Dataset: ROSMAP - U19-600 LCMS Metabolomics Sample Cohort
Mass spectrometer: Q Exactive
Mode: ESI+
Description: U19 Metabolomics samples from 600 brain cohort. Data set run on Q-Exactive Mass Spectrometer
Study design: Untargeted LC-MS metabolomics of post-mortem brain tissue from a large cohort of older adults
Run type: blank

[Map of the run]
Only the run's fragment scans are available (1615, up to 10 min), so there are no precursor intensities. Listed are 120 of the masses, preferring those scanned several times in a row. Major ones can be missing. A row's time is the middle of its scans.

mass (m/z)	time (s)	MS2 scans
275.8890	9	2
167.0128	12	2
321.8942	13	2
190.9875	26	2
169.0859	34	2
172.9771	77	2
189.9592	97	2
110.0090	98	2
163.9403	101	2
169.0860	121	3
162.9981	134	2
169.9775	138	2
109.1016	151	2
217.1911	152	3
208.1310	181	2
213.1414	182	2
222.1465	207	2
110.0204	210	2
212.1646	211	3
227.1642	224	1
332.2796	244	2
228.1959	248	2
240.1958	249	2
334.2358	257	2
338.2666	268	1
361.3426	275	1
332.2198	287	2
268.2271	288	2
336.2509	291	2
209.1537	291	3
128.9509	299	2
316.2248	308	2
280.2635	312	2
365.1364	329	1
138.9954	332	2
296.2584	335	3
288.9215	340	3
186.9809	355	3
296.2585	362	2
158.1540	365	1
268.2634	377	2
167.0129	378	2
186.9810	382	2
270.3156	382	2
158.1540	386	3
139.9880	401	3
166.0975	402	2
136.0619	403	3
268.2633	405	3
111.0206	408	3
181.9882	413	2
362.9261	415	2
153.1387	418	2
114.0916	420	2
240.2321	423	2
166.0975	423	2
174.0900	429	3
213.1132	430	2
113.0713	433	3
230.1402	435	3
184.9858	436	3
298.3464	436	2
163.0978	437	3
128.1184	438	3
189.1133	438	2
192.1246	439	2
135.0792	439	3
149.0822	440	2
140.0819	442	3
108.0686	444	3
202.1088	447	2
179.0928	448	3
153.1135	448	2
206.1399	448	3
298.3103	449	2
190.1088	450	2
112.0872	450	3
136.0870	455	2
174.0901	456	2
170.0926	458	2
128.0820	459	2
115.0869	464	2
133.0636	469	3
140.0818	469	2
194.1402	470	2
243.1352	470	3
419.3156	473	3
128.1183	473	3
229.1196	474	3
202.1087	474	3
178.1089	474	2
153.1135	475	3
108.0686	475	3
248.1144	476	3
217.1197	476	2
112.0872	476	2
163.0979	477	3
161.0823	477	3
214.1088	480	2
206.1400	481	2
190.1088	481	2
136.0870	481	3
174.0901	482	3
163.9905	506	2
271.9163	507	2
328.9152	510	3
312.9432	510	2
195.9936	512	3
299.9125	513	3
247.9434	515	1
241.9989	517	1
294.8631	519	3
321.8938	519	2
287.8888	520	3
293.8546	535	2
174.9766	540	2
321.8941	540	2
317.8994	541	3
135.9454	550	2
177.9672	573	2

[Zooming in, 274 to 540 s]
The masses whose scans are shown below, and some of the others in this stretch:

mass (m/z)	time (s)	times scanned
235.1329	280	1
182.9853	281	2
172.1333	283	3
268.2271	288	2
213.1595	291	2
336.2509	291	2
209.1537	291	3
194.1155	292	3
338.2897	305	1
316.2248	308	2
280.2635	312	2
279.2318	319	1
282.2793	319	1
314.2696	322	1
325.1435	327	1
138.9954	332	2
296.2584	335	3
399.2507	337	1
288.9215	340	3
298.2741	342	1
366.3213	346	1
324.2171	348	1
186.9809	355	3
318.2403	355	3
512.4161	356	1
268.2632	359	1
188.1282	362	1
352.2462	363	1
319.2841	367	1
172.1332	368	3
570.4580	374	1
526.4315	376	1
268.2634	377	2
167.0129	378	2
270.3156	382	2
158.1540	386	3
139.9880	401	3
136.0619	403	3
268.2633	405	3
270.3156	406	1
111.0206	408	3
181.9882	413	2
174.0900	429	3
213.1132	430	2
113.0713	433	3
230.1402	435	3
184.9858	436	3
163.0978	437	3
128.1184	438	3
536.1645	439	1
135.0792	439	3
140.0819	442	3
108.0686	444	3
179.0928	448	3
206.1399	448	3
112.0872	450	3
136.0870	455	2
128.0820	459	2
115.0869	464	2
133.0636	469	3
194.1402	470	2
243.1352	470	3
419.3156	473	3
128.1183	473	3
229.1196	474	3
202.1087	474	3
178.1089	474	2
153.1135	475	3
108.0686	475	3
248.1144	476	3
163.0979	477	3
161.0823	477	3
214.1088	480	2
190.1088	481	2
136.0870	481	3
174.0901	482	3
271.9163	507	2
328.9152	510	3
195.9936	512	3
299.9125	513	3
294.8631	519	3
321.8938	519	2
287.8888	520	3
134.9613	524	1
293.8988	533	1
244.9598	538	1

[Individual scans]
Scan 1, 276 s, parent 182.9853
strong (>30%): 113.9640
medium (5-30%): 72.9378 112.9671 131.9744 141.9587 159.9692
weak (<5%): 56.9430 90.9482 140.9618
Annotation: Reads as inorganic or metal-containing ion. Confidence 0.80.

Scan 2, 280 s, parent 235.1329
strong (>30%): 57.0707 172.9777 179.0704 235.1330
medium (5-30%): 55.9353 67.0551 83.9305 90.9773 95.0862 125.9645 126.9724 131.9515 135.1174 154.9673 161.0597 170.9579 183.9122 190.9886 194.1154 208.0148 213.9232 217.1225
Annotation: Likely formula C14H18O3 ([M+H]+, ion C14H19O3+).

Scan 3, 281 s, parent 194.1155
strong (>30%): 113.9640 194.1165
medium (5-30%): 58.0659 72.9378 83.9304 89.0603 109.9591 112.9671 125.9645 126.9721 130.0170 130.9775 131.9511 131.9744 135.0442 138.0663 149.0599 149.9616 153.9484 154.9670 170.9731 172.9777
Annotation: Reads as inorganic or metal-containing ion. This scan alone may not settle the call. Confidence 0.78.

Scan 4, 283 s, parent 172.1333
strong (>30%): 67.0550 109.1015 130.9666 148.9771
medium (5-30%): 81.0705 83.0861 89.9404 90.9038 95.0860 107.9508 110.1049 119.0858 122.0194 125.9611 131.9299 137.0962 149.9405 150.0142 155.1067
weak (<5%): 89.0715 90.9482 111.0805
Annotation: Likely formula C9H14O2 ([M+NH4]+, ion C9H18NO2+). Much of the strong signal is not assigned to this ion.

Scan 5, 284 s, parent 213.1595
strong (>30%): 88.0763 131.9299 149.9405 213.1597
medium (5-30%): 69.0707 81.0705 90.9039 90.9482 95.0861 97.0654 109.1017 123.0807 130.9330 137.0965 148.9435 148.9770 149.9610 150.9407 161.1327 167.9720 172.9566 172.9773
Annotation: Likely formula C11H20N2O2 ([M+H]+, ion C11H21N2O2+). Much of the strong signal is not assigned to this ion.

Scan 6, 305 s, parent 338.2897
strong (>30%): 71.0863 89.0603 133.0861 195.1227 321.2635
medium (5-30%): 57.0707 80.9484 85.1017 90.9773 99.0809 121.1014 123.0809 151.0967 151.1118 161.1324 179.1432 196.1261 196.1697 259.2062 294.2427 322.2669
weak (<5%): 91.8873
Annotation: Likely formula C17H36O5 ([M+NH4]+, ion C17H40NO5+). Confidence 0.96. Likely class: Organooxygen compounds.
Chance of each structure for C17H36O5 [M+NH4]+: 2-[2-[2-(2-nonoxyethoxy)ethoxy]ethoxy]ethanol, CCCCCCCCCOCCOCCOCCOCCO 0.10; 2-[2-[2-[2-(6-methyloctoxy)ethoxy]ethoxy]ethoxy]ethanol, CCC(C)CCCCCOCCOCCOCCOCCO 0.05; 2-[2-[2-[2-(7-methyloctoxy)ethoxy]ethoxy]ethoxy]ethanol, CC(C)CCCCCCOCCOCCOCCOCCO 0.03; other 0.82
Peak formulas, by exact mass: 57.0707: C4H9+; 71.0863: C5H11+; 85.1017: C6H13+; 99.0809: C6H11O+; 121.1014: C9H13+; 123.0809: C8H11O+; 151.0967: C6H15O4+; 151.1118: C10H15O+; 161.1324: C12H17+; 179.1432: C12H19O+; 195.1227: C8H19O5+; 321.2635: C17H37O5+ (loss of NH3)

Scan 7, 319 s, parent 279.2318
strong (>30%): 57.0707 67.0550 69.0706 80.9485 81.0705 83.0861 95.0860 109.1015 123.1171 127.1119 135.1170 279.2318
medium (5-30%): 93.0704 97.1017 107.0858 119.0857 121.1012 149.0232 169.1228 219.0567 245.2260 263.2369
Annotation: Composition C18H31O2+; not identified further. Confidence 1.00.
Peak formulas, by exact mass: 57.0707: C4H9+; 67.0550: C5H7+; 69.0706: C5H9+; 81.0705: C6H9+; 83.0861: C6H11+; 93.0704: C7H9+; 95.0860: C7H11+; 97.1017: C7H13+; 107.0858: C8H11+; 109.1015: C8H13+; 119.0857: C9H11+; 121.1012: C9H13+; 123.1171: C9H15+; 127.1119: C8H15O+; 135.1170: C10H15+; 169.1228: C10H17O2+; 279.2318: C18H31O2+ (precursor)

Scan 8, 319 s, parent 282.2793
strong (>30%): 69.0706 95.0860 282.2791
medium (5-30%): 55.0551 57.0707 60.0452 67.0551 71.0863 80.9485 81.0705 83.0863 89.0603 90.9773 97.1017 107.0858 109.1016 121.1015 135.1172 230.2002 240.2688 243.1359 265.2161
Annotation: Composition C18H36NO+; not identified further. Confidence 1.00.
Chance of each structure: CCCCCCC=CCCCCCCCCNC(C)=O as [M+H]+ (in silico) 0.08; N-[(2S,3R)-3-hydroxyhexadecan-2-yl]acetamide, CCCCCCCCCCCCCC(O)C(C)NC(C)=O as [M+H-H2O]+ 0.04; other 0.88
Peak formulas, by exact mass: 55.0551: C4H7+; 57.0707: C4H9+; 60.0452: C2H6NO+; 67.0551: C5H7+; 69.0706: C5H9+; 71.0863: C5H11+; 81.0705: C6H9+; 83.0863: C6H11+; 95.0860: C7H11+; 97.1017: C7H13+; 107.0858: C8H11+; 109.1016: C8H13+; 121.1015: C9H13+; 135.1172: C10H15+; 240.2688: C16H34N+ (loss of C2H2O); 282.2791: C18H36NO+ (precursor)

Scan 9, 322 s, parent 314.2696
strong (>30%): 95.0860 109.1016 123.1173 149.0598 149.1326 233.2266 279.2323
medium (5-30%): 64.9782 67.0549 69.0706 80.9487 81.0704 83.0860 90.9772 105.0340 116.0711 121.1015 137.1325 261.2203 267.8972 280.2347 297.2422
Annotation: Composition C18H36NO3+; not identified further. Confidence 0.99.
Peak formulas, by exact mass: 67.0549: C5H7+; 69.0706: C5H9+; 81.0704: C6H9+; 83.0860: C6H11+; 95.0860: C7H11+; 105.0340: C7H5O+; 109.1016: C8H13+; 121.1015: C9H13+; 123.1173: C9H15+; 137.1325: C10H17+; 149.1326: C11H17+; 233.2266: C17H29+; 279.2323: C18H31O2+ (loss of H2O + NH3); 297.2422: C18H33O3+ (loss of NH3)

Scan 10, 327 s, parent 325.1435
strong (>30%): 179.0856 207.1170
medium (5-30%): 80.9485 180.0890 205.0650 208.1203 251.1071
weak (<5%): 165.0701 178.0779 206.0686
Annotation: Likely formula C20H20O4 ([M+H]+, ion C20H21O4+). Confidence 0.97.
Peak formulas, by exact mass: 165.0701: C13H9+; 179.0856: C14H11+; 205.0650: C15H9O+; 207.1170: C16H15+; 251.1071: C17H15O2+ (loss of C3H6O2)

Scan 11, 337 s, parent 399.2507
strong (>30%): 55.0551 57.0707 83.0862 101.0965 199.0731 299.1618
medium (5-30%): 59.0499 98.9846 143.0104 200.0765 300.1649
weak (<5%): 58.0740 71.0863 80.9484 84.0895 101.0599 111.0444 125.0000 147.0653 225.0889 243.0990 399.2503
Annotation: Best structure, with high confidence: Tri(butoxyethyl)phosphate, CCCCOCCOP(=O)(OCCOCCCC)OCCOCCCC (C18H39O7P, [M+H]+). Confidence 0.97. Likely class: Organic phosphoric acids and derivatives.
Chance of each structure for C18H39O7P [M+H]+: Tri(butoxyethyl)phosphate, CCCCOCCOP(=O)(OCCOCCCC)OCCOCCCC 0.97; other 0.03
Peak formulas, by exact mass: 55.0551: C4H7+; 57.0707: C4H9+ (piece *CCCC); 59.0499: C3H7O+; 83.0862: C6H11+; 98.9846: H4O4P+; 101.0965: C6H13O+ (piece *CCOCCCC); 125.0000: C2H6O4P+; 143.0104: C2H8O5P+; 199.0731: C6H16O5P+; 299.1618: C12H28O6P+ (piece *OP(=O)(OCCOCCCC)OCCOCCCC); 399.2503: C18H40O7P+ (precursor)

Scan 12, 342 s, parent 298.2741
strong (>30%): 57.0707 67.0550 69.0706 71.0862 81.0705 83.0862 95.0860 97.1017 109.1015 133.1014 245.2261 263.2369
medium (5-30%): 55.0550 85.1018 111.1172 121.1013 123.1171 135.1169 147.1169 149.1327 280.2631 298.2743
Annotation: Composition C18H36NO2+; not identified further. Confidence 1.00.
Peak formulas, by exact mass: 55.0550: C4H7+; 57.0707: C4H9+; 67.0550: C5H7+; 69.0706: C5H9+; 71.0862: C5H11+; 81.0705: C6H9+; 83.0862: C6H11+; 85.1018: C6H13+; 95.0860: C7H11+; 97.1017: C7H13+; 109.1015: C8H13+; 111.1172: C8H15+; 121.1013: C9H13+; 123.1171: C9H15+; 133.1014: C10H13+; 135.1169: C10H15+; 147.1169: C11H15+; 149.1327: C11H17+; 263.2369: C18H31O+ (loss of H2O + NH3); 298.2743: C18H36NO2+ (precursor)

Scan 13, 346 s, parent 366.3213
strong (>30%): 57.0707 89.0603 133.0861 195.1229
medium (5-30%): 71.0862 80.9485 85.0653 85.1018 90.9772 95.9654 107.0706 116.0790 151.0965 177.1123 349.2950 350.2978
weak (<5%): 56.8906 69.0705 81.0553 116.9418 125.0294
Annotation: Likely formula C19H40O5 ([M+NH4]+, ion C19H44NO5+). Confidence 0.97.
Chance of each structure for C19H40O5 [M+NH4]+: 2-[2-[2-(2-undecoxyethoxy)ethoxy]ethoxy]ethanol, CCCCCCCCCCCOCCOCCOCCOCCO 0.50; 2-[2-[2-[2-(9-methyldecoxy)ethoxy]ethoxy]ethoxy]ethanol, CC(C)CCCCCCCCOCCOCCOCCOCCO 0.04; other 0.46
Peak formulas, by exact mass: 57.0707: C4H9+; 69.0705: C5H9+; 71.0862: C5H11+; 85.0653: C5H9O+; 85.1018: C6H13+; 107.0706: C4H11O3+; 151.0965: C6H15O4+; 195.1229: C8H19O5+; 349.2950: C19H41O5+ (loss of NH3)

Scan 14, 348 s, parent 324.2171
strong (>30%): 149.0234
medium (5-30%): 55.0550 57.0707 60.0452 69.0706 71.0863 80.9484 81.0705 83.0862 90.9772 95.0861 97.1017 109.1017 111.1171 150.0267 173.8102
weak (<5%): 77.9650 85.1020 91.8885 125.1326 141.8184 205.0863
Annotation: Likely formula C18H26O4 ([M+NH4]+, ion C18H30NO4+). Confidence 0.95. Likely class: Benzene and substituted derivatives.
Chance of each structure for C18H26O4 [M+NH4]+: Dipentyl phthalate, CCCCCOC(=O)c1ccccc1C(=O)OCCCCC 0.14; Monoisodecyl phthalate, CC(C)CCCCCCCOC(=O)c1ccccc1C(=O)O 0.03; other 0.83
Peak formulas, by exact mass: 55.0550: C4H7+; 57.0707: C4H9+; 69.0706: C5H9+; 71.0863: C5H11+; 81.0705: C6H9+; 83.0862: C6H11+; 85.1020: C6H13+; 95.0861: C7H11+; 97.1017: C7H13+; 109.1017: C8H13+; 111.1171: C8H15+; 125.1326: C9H17+; 149.0234: C8H5O3+

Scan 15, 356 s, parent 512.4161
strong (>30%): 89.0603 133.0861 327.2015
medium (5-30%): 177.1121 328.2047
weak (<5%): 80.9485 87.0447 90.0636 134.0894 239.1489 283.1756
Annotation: Likely formula C26H54O8 ([M+NH4]+, ion C26H58NO8+). Confidence 0.95. Likely class: Organooxygen compounds.
Peak formulas, by exact mass: 89.0603: C4H9O2+; 133.0861: C6H13O3+; 177.1121: C8H17O4+; 239.1489: C10H23O6+; 327.2015: C14H31O8+

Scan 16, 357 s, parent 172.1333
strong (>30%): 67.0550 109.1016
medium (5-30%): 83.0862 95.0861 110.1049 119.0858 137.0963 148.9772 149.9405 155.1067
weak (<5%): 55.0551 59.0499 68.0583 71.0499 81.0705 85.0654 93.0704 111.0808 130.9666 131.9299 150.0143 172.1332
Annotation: Composition C9H18NO2+; not identified further. Confidence 1.00.
Peak formulas, by exact mass: 67.0550: C5H7+; 81.0705: C6H9+ (loss of C3H9NO2); 83.0862: C6H11+ (loss of C3H7NO2); 95.0861: C7H11+ (loss of C2H7NO2); 109.1016: C8H13+ (loss of CH5NO2); 111.0808: C7H11O+ (loss of C2H7NO); 119.0858: C9H11+ (loss of 2 H2O + NH3); 137.0963: C9H13O+ (loss of H2O + NH3); 155.1067: C9H15O2+ (loss of NH3); 172.1332: C9H18NO2+ (precursor)

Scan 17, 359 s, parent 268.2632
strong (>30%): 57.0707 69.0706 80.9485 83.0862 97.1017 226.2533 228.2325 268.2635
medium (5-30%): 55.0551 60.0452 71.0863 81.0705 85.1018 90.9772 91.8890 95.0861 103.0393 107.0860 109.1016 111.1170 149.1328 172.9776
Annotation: Composition C17H34NO+; not identified further. Confidence 0.99.
Peak formulas, by exact mass: 55.0551: C4H7+; 57.0707: C4H9+; 60.0452: C2H6NO+; 69.0706: C5H9+; 71.0863: C5H11+; 81.0705: C6H9+; 83.0862: C6H11+; 85.1018: C6H13+; 95.0861: C7H11+; 97.1017: C7H13+; 107.0860: C8H11+; 109.1016: C8H13+; 111.1170: C8H15+; 226.2533: C15H32N+ (loss of C2H2O); 228.2325: C14H30NO+ (loss of C3H4); 268.2635: C17H34NO+ (precursor)

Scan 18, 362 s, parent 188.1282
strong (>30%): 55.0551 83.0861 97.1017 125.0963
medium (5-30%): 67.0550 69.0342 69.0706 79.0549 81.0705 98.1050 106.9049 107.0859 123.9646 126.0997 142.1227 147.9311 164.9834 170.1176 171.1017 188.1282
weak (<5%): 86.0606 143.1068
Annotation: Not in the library, but it fragments like Azelaic acid (O=C(O)CCCCCCCC(=O)O) offset by -0.9840 = +HN -O. Ion C9H18NO3+, neutral C9H17NO3. Reads as O replaced by NH (such as acid to amide). Treat the relationship as a lead only.
Peak formulas, by exact mass: 55.0551: C4H7+; 67.0550: C5H7+; 69.0342: C4H5O+; 69.0706: C5H9+; 79.0549: C6H7+; 81.0705: C6H9+; 83.0861: C6H11+; 86.0606: C4H8NO+; 97.1017: C7H13+ (loss of C2H5NO3); 107.0859: C8H11+; 125.0963: C8H13O+ (loss of CH5NO2); 142.1227: C8H16NO+ (loss of CH2O2); 143.1068: C8H15O2+ (loss of CH3NO); 170.1176: C9H16NO2+ (loss of H2O); 171.1017: C9H15O3+ (loss of NH3); 188.1282: C9H18NO3+ (precursor)

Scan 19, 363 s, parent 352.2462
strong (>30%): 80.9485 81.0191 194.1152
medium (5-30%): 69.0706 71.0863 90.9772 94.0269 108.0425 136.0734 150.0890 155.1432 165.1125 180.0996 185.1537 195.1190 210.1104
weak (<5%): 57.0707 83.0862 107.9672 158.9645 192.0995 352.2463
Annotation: Likely formula C18H35NO4 ([M+Na]+, ion C18H35NNaO4+). Confidence 0.75.
Chance of each structure for C18H35NO4 [M+Na]+: CCCCCCCCC1OOC(CCCCCCCC(N)=O)O1 (in silico) 0.18; other 0.82
Peak formulas, by exact mass: 57.0707: C4H9+; 69.0706: C5H9+; 71.0863: C5H11+; 83.0862: C6H11+; 94.0269: C3H5NNaO+; 108.0425: C4H7NNaO+; 136.0734: C6H11NNaO+; 150.0890: C7H13NNaO+; 155.1432: C10H19O+; 165.1125: C7H17O4+; 180.0996: C8H15NNaO2+; 185.1537: C11H21O2+; 192.0995: C9H15NNaO2+; 194.1152: C9H17NNaO2+; 210.1104: C9H17NNaO3+; 352.2463: C18H35NNaO4+ (precursor)

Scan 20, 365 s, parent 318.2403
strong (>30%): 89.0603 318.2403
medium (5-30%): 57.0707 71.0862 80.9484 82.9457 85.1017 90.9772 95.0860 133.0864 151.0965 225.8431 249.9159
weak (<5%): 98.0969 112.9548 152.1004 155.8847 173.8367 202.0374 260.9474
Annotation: Composition C18H33NNaO2+; not identified further. Another ion of the same compound would help confirm this. Confidence 0.98.
Peak formulas, by exact mass: 57.0707: C4H9+; 71.0862: C5H11+; 85.1017: C6H13+; 95.0860: C7H11+; 98.0969: C6H12N+; 318.2403: C18H33NNaO2+ (precursor)

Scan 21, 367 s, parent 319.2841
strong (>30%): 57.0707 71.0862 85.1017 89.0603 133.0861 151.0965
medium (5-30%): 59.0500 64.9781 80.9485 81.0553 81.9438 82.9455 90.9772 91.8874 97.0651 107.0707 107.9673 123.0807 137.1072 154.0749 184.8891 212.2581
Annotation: C18H38O4, [M+H]+: Triethylene Glycol Monododecyl Ether or an isomer (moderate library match). CCCCCCCCCCCCOCCOCCOCCO Chain isomers are possible.
Peak formulas, by exact mass: 57.0707: C4H9+; 71.0862: C5H11+; 85.1017: C6H13+; 107.0707: C4H11O3+; 151.0965: C6H15O4+

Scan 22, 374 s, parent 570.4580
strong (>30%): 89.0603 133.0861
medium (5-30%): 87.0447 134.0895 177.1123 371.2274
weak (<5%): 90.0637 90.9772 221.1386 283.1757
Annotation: Likely formula C29H60O9 ([M+NH4]+, ion C29H64NO9+). Confidence 0.96. Likely class: Organooxygen compounds.
Chance of each structure for C29H60O9 [M+NH4]+: CCCCCCCCCCCC(C)OCCOCCOCCOCCOCCOCCOCCOCCO 0.26; CCCCCCCCCCCCCOCCOCCOCCOCCOCCOCCOCCOCCO 0.14; CCCCCCCCCCC(CC)OCCOCCOCCOCCOCCOCCOCCOCCO (in silico) 0.04; CCCCCCC(CCCCCC)OCCOCCOCCOCCOCCOCCOCCOCCO (in silico) 0.03; other 0.53
Peak formulas, by exact mass: 87.0447: C4H7O2+; 89.0603: C4H9O2+; 133.0861: C6H13O3+; 177.1123: C8H17O4+; 371.2274: C16H35O9+

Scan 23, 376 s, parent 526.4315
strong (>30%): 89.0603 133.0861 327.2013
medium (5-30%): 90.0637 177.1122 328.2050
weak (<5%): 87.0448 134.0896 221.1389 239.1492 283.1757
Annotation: Likely formula C27H56O8 ([M+NH4]+, ion C27H60NO8+). Confidence 0.99.
Chance of each structure for C27H56O8 [M+NH4]+: CCCCCCCCCCCCCOCCOCCOCCOCCOCCOCCOCCO 0.19; CCCCCCCCCCCC(C)OCCOCCOCCOCCOCCOCCOCCO (in silico) 0.10; other 0.71
Peak formulas, by exact mass: 239.1492: C10H23O6+; 327.2013: C14H31O8+

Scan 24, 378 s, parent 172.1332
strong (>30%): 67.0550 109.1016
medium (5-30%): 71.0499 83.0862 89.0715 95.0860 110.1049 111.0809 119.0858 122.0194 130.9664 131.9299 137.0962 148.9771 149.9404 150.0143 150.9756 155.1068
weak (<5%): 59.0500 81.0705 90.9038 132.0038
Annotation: Likely formula C9H14O2 ([M+NH4]+, ion C9H18NO2+). Confidence 0.94.
Peak formulas, by exact mass: 59.0500: C3H7O+; 67.0550: C5H7+; 71.0499: C4H7O+; 81.0705: C6H9+ (loss of C3H9NO2); 83.0862: C6H11+ (loss of C3H7NO2); 95.0860: C7H11+ (loss of C2H7NO2); 109.1016: C8H13+ (loss of CH5NO2); 111.0809: C7H11O+ (loss of C2H7NO); 119.0858: C9H11+ (loss of 2 H2O + NH3); 137.0962: C9H13O+ (loss of H2O + NH3); 155.1068: C9H15O2+ (loss of NH3)

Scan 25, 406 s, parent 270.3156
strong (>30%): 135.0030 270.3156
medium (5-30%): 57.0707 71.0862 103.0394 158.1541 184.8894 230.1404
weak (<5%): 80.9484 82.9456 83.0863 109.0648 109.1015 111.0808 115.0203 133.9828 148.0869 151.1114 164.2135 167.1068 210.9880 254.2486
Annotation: Composition C18H40N+; not identified further.

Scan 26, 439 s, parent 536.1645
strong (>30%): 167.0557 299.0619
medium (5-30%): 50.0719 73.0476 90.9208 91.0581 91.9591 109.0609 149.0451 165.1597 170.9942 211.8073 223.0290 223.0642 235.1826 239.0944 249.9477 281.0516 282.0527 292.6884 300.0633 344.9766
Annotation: Reads as siloxane background ion. Confidence 0.95.

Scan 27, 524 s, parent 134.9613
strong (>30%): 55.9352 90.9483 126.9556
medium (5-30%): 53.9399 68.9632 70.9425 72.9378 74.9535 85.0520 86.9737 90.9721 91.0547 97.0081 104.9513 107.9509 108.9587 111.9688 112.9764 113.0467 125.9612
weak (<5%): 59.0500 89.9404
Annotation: Reads as inorganic or metal-containing ion. Confidence 0.65.

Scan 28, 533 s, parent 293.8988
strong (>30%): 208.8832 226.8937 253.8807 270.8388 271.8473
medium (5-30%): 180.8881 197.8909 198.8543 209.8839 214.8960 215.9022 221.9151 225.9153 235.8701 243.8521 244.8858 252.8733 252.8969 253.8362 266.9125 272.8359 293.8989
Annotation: Reads as inorganic or metal-containing ion. Confidence 0.80.

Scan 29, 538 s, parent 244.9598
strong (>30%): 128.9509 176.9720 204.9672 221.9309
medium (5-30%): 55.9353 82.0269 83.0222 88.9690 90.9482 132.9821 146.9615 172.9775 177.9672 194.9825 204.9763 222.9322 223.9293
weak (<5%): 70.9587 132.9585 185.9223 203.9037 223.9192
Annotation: Reads as inorganic or metal-containing ion. Confidence 0.65.

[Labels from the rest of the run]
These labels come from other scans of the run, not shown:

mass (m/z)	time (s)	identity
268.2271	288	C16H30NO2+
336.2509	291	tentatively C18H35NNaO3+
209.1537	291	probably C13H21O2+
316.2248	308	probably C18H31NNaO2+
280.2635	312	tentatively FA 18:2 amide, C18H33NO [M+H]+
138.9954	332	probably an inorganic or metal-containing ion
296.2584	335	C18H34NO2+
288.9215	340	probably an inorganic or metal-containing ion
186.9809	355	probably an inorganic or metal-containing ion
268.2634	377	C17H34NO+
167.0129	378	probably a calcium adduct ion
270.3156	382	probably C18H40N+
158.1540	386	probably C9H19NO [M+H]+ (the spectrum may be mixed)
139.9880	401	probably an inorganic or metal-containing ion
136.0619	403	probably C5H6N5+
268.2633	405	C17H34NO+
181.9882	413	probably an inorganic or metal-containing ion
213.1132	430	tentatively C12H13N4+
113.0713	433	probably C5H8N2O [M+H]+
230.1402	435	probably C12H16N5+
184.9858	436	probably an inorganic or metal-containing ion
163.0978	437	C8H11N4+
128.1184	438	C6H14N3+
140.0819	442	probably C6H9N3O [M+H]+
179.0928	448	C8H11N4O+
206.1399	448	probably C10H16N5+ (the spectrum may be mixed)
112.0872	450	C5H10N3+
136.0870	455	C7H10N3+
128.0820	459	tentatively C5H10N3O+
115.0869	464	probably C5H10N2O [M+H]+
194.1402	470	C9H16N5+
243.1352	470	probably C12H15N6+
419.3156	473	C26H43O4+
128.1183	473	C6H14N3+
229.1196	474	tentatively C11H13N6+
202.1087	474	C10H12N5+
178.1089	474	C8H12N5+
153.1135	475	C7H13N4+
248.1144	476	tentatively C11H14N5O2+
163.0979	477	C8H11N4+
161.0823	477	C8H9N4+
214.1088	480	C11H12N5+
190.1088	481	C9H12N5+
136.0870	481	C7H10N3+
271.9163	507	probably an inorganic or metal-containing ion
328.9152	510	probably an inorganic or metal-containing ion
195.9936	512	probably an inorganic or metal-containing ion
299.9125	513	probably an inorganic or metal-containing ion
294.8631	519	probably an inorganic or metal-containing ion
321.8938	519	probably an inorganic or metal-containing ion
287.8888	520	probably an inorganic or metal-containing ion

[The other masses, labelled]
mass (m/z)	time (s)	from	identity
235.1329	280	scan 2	probably C14H18O3 [M+H]+
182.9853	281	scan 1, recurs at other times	probably an inorganic or metal-containing ion (perhaps background, or a peak's tail)
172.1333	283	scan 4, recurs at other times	probably C9H14O2 [M+NH4]+ (the spectrum may be mixed) (perhaps background, or a peak's tail)
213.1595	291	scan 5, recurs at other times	probably C11H20N2O2 [M+H]+ (the spectrum may be mixed) (perhaps background, or a peak's tail)
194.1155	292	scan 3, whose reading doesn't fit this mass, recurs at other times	unknown (perhaps background, or a peak's tail)
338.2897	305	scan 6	probably C17H36O5 [M+NH4]+
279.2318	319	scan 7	C18H31O2+
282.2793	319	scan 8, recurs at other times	C18H36NO+ (perhaps background, or a peak's tail)
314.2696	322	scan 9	C18H36NO3+
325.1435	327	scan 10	probably C20H20O4 [M+H]+
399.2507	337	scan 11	Tri(butoxyethyl)phosphate, C18H39O7P [M+H]+, usually a lab contaminant
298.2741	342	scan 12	C18H36NO2+
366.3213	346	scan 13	probably C19H40O5 [M+NH4]+
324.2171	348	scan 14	probably C18H26O4 [M+NH4]+
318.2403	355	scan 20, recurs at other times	probably C18H33NNaO2+ (perhaps background, or a peak's tail)
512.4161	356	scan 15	probably C26H54O8 [M+NH4]+, in a PEG-type series, so probably a contaminant
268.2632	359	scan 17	C17H34NO+
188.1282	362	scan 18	C9H18NO3+
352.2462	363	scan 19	probably C18H35NO4 [M+Na]+
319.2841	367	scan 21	tentatively Triethylene Glycol Monododecyl Ether or an isomer, C18H38O4 [M+H]+, usually a lab contaminant
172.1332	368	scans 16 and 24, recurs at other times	probably C9H14O2 [M+NH4]+ (perhaps background, or a peak's tail)
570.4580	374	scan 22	probably C29H60O9 [M+NH4]+, in a PEG-type series, so probably a contaminant
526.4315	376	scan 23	probably C27H56O8 [M+NH4]+, in a PEG-type series, so probably a contaminant
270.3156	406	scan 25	probably C18H40N+
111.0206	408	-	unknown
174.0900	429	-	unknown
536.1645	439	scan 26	probably a siloxane background ion
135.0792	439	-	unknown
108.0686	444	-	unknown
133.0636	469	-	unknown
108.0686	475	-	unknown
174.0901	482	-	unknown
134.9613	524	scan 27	probably an inorganic or metal-containing ion
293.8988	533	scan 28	probably an inorganic or metal-containing ion
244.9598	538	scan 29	probably an inorganic or metal-containing ion